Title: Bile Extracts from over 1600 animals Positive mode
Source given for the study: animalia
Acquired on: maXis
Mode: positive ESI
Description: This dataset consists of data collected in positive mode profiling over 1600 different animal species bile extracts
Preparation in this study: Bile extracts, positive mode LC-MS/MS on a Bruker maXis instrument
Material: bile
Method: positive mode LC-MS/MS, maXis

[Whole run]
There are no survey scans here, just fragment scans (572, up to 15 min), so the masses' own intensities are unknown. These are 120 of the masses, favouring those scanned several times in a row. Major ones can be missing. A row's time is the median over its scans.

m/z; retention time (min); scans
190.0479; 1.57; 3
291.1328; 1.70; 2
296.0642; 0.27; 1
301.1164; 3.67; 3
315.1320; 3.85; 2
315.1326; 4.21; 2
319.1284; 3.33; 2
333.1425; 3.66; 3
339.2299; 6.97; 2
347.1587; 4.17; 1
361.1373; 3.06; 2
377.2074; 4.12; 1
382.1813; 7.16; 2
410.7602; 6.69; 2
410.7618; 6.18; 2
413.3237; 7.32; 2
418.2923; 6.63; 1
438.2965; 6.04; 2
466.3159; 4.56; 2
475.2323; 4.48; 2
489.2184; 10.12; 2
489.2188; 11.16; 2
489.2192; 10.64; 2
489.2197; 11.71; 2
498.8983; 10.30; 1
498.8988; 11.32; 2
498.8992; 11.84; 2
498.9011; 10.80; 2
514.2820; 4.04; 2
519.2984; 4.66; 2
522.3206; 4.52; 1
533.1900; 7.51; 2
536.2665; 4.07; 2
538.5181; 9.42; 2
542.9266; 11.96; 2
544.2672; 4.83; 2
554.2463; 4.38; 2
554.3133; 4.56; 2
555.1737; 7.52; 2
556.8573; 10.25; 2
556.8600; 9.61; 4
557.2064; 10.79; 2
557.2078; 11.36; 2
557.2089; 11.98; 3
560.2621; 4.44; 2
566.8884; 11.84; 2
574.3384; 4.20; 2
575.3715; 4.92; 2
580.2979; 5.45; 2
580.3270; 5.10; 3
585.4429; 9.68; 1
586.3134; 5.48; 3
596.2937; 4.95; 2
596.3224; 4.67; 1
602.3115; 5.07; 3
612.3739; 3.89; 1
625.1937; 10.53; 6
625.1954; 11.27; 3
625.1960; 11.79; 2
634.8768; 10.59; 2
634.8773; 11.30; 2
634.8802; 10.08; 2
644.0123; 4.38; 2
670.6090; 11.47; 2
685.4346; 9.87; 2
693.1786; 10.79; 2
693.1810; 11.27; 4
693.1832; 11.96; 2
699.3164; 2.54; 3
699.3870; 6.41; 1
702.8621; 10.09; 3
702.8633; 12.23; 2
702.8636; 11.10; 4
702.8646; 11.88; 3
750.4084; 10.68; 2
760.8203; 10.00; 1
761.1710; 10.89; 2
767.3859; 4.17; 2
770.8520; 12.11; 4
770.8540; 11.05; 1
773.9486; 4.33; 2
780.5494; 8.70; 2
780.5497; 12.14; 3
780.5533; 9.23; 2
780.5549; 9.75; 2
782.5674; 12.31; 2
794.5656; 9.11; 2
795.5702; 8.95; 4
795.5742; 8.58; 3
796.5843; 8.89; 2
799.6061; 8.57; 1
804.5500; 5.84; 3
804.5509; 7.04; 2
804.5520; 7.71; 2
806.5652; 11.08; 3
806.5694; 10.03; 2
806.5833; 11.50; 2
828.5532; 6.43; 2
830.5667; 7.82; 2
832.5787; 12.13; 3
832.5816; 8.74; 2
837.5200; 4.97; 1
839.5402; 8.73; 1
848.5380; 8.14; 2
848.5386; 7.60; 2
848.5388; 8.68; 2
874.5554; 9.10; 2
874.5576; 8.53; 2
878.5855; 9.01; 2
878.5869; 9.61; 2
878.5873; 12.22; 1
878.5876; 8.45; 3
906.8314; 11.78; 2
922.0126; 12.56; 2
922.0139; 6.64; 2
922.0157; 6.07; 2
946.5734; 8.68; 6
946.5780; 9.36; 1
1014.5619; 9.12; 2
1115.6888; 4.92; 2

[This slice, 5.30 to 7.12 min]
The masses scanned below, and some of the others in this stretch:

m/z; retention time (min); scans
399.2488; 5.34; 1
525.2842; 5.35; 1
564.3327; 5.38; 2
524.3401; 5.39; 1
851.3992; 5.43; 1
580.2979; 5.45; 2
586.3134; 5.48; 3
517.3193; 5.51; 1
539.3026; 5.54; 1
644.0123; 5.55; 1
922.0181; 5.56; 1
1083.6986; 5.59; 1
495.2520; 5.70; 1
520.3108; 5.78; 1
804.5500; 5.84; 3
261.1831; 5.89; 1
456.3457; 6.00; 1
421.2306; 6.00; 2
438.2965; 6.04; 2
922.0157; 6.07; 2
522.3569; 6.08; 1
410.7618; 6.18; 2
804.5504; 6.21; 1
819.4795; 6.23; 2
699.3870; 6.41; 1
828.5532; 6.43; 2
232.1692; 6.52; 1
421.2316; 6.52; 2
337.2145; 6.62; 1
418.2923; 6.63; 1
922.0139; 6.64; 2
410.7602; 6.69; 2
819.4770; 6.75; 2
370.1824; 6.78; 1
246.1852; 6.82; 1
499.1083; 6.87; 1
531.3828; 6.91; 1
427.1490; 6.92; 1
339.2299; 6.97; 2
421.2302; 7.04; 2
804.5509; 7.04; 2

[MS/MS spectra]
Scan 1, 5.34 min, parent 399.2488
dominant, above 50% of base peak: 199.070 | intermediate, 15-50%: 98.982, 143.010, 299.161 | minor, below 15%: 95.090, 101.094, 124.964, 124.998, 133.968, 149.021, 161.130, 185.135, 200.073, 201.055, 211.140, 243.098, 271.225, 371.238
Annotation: Peaks explained: 199.070 C6H16O5P+, 143.010 C2H8O5P+. [M+H]+ of C18H39O7P; probably Tri(butoxyethyl)phosphate, CCCCOCCOP(=O)(OCCOCCCC)OCCOCCCC or a near isomer. Likely class: Organic phosphoric acids and derivatives.
Candidates for C18H39O7P [M+H]+, with the chance of each:
  Tri(butoxyethyl)phosphate, CCCCOCCOP(=O)(OCCOCCCC)OCCOCCCC 43%
  not listed 57%

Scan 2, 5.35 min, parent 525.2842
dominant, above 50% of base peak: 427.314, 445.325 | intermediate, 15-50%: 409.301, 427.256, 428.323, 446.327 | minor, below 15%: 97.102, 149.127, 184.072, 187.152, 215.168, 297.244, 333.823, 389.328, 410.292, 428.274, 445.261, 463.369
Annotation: Neutral losses: SO3 to 445.325. Assigned product ions: 445.325 C26H46NaO4+, 445.261 C23H41O6S+, 427.314 C26H44NaO3+. Ion C26H46NaO7S+, likely [M+Na]+ of C26H46O7S; structure open. Likely class: Steroids and steroid derivatives.
Candidates for C26H46O7S [M+Na]+, with the chance of each:
  CCC1C(O)C2C3CCC(C(C)CCCOS(=O)(=O)O)C3(C)CC(O)C2C2(C)CCC(O)CC12 6%
  CCC1C(O)C2C3CCC(C(C)CC(C)(O)OS(=O)(=O)O)C3(C)CCC2C2(C)CCC(O)CC12 4%
  not listed 90%

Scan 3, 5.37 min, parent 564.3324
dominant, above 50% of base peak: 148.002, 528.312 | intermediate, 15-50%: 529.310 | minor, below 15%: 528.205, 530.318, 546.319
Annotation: Neutral losses: H2O to 546.319. The ion is C29H51NNaO6S+. This scan alone may not settle the call.

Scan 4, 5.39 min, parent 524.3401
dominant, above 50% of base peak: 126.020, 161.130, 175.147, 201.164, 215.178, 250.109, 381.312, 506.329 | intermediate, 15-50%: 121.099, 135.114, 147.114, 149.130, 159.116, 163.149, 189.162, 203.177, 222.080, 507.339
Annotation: Neutral losses: H2O to 506.329. Fragments: 506.329 C29H48NO4S+, 381.312 C27H41O+, 215.178 C16H23+, 175.147 C13H19+, 161.130 C12H17+, 126.020 C2H8NO3S+. [M+H-H2O]+ of C29H51NO6S; a weak lead is 3alpha,7alpha-dihydroxy-5beta-cholestan-26-oyl taurine, CC(CCCC(C)C1CCC2C3C(O)CC4CC(O)CCC4(C)C3CCC12C)C(=O)NCCS(=O)(=O)O or something close to it. Likely class: Steroids and steroid derivatives.
Candidates for C29H51NO6S [M+H-H2O]+, with the chance of each:
  3alpha,7alpha-dihydroxy-5beta-cholestan-26-oyl taurine, CC(CCCC(C)C1CCC2C3C(O)CC4CC(O)CCC4(C)C3CCC12C)C(=O)NCCS(=O)(=O)O 41%
  not listed 59%

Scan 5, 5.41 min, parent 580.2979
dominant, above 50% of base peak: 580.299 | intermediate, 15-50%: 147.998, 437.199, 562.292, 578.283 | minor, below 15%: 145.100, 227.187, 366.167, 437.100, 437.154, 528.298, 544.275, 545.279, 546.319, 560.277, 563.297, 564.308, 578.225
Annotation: Neutral losses: 2 H2O to 544.275. Small ions: 145.100 C11H13+.

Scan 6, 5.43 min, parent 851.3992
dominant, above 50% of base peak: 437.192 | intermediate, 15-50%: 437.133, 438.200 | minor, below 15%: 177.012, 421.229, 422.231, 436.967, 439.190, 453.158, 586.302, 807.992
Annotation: Tentative composition C48H60NaO12+. This scan alone may not settle the call.

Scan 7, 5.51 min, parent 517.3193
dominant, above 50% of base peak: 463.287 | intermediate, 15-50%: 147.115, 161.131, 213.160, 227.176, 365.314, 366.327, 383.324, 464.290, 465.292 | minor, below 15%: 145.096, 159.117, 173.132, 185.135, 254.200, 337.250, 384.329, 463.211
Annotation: Neutral losses: 3 H2O to 463.287. Fragment formulas: 463.287 C27H43O4S+, 227.176 C17H23+, 161.131 C12H17+, 147.115 C11H15+. Ion C27H49O7S+, likely [M+H]+ of C27H48O7S; structure open. Likely class: Steroids and steroid derivatives.
Candidates for C27H48O7S [M+H]+, with the chance of each:
  CC(CCCC(C)C1CCC2C3C(O)CC4CC(O)CCC4(C)C3CC(O)C12C)COS(=O)(=O)O (in silico) 13%
  not listed 87%

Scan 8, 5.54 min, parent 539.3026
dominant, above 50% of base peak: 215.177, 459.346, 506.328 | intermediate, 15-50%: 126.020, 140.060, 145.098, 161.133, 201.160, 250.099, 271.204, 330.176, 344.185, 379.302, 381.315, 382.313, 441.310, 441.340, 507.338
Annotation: Elutes with scan 7, and together they fit one molecule, C27H48O7S, as [M+H]+ there and [M+Na]+ here. The ion is then C27H48NaO7S+.

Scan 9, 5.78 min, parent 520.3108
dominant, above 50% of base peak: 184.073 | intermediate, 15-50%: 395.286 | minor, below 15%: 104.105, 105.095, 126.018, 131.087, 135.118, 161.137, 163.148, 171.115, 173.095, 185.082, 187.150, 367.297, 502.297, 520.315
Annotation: Small ions: 163.148 C12H19+, 126.018 C5H4NO3+, 104.105 C5H14NO+.

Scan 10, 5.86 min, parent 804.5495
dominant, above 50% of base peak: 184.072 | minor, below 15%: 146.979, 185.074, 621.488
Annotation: [M+H]+ of PC 38:7, C46H78NO8P.

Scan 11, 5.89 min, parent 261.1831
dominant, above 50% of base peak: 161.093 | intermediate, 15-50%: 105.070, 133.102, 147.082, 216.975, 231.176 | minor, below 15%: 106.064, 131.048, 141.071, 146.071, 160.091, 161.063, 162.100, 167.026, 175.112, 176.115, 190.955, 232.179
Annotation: No annotation.

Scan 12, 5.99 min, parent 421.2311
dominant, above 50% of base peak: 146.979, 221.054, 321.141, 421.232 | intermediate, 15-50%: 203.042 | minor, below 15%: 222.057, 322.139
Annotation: Peaks explained: 321.141 C12H27NaO6P+, 203.042 C6H13NaO4P+. Ion C18H39NaO7P+, likely [M+Na]+ of C18H39O7P; structure open. Likely class: Organic phosphoric acids and derivatives.
Candidates for C18H39O7P [M+Na]+, with the chance of each:
  Tri(butoxyethyl)phosphate, CCCCOCCOP(=O)(OCCOCCCC)OCCOCCCC 17%
  not listed 83%

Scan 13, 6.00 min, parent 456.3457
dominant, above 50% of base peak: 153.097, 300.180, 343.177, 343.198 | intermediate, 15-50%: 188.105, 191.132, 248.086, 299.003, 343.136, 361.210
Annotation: Tentative composition C29H46NO3+. This ion alone may not settle the call.

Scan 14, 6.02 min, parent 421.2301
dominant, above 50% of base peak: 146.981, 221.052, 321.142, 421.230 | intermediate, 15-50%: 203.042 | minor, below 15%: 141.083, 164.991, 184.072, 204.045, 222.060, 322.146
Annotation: Fragments: 321.142 C12H27NaO6P+, 221.052 C6H15NaO5P+, 203.042 C6H13NaO4P+. The ion is C18H39NaO7P+. Likely class: Organic phosphoric acids and derivatives.

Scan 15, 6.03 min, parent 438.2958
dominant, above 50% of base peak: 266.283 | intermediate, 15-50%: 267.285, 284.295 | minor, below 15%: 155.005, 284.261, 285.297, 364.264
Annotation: Likely the lipid LPE O-16:1 (C21H44NO6P, [M+H]+). This scan alone may not settle the call.

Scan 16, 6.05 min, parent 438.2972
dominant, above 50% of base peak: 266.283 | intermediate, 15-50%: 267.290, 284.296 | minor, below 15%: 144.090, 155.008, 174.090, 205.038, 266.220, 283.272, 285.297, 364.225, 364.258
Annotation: Fragment formulas: 364.258 C18H39NO4P+, 266.283 C18H36N+, 155.008 C3H8O5P+. Ion C21H45NO6P+, likely [M+H]+ of C21H44NO6P; structure open. Likely class: Glycerophospholipids.

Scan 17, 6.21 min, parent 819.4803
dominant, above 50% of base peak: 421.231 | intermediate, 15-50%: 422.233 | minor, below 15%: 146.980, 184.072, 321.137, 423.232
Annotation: The ion is C36H78NaO14P2+. Likely class: Organic phosphoric acids and derivatives.

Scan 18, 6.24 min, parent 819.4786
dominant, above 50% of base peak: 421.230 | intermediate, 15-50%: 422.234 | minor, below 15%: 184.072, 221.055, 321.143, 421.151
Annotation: The ion is C36H78NaO14P2+. Likely class: Organic phosphoric acids and derivatives.

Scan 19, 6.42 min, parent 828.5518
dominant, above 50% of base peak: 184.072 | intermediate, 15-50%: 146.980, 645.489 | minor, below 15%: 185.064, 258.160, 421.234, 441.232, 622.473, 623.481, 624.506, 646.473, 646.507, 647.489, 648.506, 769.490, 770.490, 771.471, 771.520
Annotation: Tentative composition C48H79NO8P+. Likely class: Glycerophospholipids.

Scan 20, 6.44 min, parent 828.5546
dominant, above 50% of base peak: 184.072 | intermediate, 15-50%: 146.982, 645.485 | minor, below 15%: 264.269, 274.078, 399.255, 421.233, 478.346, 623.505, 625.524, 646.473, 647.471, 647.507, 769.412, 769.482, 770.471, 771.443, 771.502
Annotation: Neutral losses: C3H9N to 769.482. Tentative composition C46H80NNaO8P+. This scan alone may not settle the call.

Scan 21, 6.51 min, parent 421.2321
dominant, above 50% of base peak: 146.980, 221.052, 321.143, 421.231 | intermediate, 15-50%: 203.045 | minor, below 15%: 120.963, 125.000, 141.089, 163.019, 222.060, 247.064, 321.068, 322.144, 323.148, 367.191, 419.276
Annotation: Assigned ions: 321.143 C12H27NaO6P+, 221.052 C6H15NaO5P+, 141.089 C8H13O2+. Ion C18H39NaO7P+, likely [M+Na]+ of C18H39O7P; structure open. Likely class: Organic phosphoric acids and derivatives.
Candidates for C18H39O7P [M+Na]+, with the chance of each:
  Tri(butoxyethyl)phosphate, CCCCOCCOP(=O)(OCCOCCCC)OCCOCCCC 17%
  not listed 83%

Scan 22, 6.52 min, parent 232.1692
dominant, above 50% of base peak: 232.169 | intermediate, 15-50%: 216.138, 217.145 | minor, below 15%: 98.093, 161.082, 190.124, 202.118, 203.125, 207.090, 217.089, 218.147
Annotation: Ion C15H22NO+, likely [M+H]+ of C15H21NO; structure open.

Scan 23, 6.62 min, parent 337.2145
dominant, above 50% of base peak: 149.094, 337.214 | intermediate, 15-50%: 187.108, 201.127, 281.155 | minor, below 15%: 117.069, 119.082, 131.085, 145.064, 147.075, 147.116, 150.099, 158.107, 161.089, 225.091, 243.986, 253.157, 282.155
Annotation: Fragments: 201.127 C14H17O+, 149.094 C10H13O+, 147.116 C11H15+, 145.064 C10H9O+. Tentative composition C23H29O2+.
Candidates for C23H28O2 [M+H]+, with the chance of each:
  Pelretin, CC(C=CC1=C(C)CCCC1(C)C)=CC=Cc1ccc(C(=O)O)cc1 11%
  1,1,1',1',6,6'-hexamethyl-3,3'-spirobi[2H-indene]-5,5'-diol, Cc1cc2c(cc1O)C1(CC2(C)C)CC(C)(C)c2cc(C)c(O)cc21 6%
  COc1ccc2c(c1)C1(CC2(C)C)CC(C)(C)c2ccc(OC)cc21 3%
  not listed 80%

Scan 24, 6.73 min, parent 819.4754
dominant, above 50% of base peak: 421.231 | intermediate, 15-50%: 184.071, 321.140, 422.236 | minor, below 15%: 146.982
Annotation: The ion is C36H78NaO14P2+. Likely class: Organic phosphoric acids and derivatives.

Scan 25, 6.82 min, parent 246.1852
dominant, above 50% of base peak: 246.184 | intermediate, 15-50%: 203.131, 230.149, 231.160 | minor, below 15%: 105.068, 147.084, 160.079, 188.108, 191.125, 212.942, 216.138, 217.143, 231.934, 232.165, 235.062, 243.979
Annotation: Peaks explained: 216.138 C14H18NO+, 105.068 C8H9+. Tentative composition C16H24NO+.

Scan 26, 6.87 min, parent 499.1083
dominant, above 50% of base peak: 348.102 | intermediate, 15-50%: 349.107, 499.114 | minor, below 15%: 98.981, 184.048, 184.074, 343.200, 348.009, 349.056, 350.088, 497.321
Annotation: Unknown.

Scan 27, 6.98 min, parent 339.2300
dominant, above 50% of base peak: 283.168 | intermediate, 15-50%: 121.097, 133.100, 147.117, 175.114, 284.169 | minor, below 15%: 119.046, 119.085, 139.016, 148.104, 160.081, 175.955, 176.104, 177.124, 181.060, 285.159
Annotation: Neutral losses: C4H8 to 283.168. Tentative composition C21H32NaO2+. This ion alone may not settle the call.

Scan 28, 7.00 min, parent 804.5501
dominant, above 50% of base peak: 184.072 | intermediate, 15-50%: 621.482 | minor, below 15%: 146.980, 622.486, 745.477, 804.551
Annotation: Fragments: 745.477 C43H70O8P+, 184.072 C5H15NO4P+. [M+H]+ of PC 38:7, C46H78NO8P.

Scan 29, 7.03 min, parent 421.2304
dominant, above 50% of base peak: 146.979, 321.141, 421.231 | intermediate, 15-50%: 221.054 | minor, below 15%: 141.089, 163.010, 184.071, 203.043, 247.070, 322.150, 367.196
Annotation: Fragment formulas: 321.141 C12H27NaO6P+, 247.070 C8H17NaO5P+, 203.043 C6H13NaO4P+, 141.089 C6H14NaO2+. Ion C18H39NaO7P+, likely [M+Na]+ of C18H39O7P; structure open.

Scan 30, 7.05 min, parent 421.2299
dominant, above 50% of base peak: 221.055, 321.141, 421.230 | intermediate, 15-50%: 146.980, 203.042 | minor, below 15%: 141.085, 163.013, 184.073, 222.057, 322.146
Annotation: Fragment formulas: 321.141 C12H27NaO6P+, 203.042 C6H13NaO4P+. Ion C18H39NaO7P+, likely [M+Na]+ of C18H39O7P; structure open. Likely class: Organic phosphoric acids and derivatives.
Candidates for C18H39O7P [M+Na]+, with the chance of each:
  Tri(butoxyethyl)phosphate, CCCCOCCOP(=O)(OCCOCCCC)OCCOCCCC 17%
  not listed 83%

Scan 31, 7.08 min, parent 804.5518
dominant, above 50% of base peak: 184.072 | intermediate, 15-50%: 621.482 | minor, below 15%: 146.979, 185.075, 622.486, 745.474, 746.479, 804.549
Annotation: Peaks explained: 745.474 C43H70O8P+, 184.072 C5H15NO4P+. [M+H]+ of PC 38:7, C46H78NO8P.

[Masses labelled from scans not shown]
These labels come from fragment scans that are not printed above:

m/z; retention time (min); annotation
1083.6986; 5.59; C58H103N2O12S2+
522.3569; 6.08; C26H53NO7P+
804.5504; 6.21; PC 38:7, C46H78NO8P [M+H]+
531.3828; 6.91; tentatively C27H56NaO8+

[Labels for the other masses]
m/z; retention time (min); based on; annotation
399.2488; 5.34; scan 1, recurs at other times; likely Tri(butoxyethyl)phosphate or an isomer, C18H39O7P [M+H]+, usually a lab contaminant (perhaps background, or a peak's tail)
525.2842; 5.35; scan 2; probably C26H46O7S [M+Na]+
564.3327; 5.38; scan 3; probably C29H51NNaO6S+
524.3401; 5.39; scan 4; tentatively 3alpha,7alpha-dihydroxy-5beta-cholestan-26-oyl taurine or an isomer, C29H51NO6S [M+H-H2O]+
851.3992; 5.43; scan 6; tentatively C48H60NaO12+
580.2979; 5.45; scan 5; unassigned
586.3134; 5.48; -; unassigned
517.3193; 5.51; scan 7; probably C27H48O7S [M+H]+
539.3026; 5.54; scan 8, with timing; probably [M+Na]+ of the molecule that gives 517.3193 (C27H48O7S)
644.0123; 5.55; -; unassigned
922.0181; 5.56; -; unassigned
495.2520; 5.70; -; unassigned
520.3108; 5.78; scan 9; unassigned
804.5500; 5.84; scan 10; PC 38:7, C46H78NO8P [M+H]+
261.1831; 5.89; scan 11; unassigned
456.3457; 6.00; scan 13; tentatively C29H46NO3+
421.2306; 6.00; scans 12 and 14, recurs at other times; probably C18H39O7P [M+Na]+ (perhaps background, or a peak's tail)
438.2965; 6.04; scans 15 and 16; likely LPE O-16:1, C21H44NO6P [M+H]+
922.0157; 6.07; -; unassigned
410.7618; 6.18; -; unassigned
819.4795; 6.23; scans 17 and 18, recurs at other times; C36H78NaO14P2+ (perhaps background, or a peak's tail)
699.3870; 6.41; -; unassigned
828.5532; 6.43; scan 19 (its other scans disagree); tentatively C48H79NO8P+
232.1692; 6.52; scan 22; probably C15H21NO [M+H]+
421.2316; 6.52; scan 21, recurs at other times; probably C18H39O7P [M+Na]+ (perhaps background, or a peak's tail)
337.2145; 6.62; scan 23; tentatively C23H29O2+
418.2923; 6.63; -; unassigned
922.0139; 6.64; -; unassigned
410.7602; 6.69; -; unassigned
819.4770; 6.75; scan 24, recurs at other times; C36H78NaO14P2+ (perhaps background, or a peak's tail)
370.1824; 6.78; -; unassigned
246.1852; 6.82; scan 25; tentatively C16H24NO+
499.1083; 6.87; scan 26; unassigned
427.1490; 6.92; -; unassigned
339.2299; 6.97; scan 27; tentatively C21H32NaO2+
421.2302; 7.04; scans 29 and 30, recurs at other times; probably C18H39O7P [M+Na]+ (perhaps background, or a peak's tail)
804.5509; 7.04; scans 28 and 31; PC 38:7, C46H78NO8P [M+H]+

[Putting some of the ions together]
- At 5.51 min, 2 masses probably come from one molecule, C27H48O7S: 517.3193 [M+H]+ and 539.3026 [M+Na]+.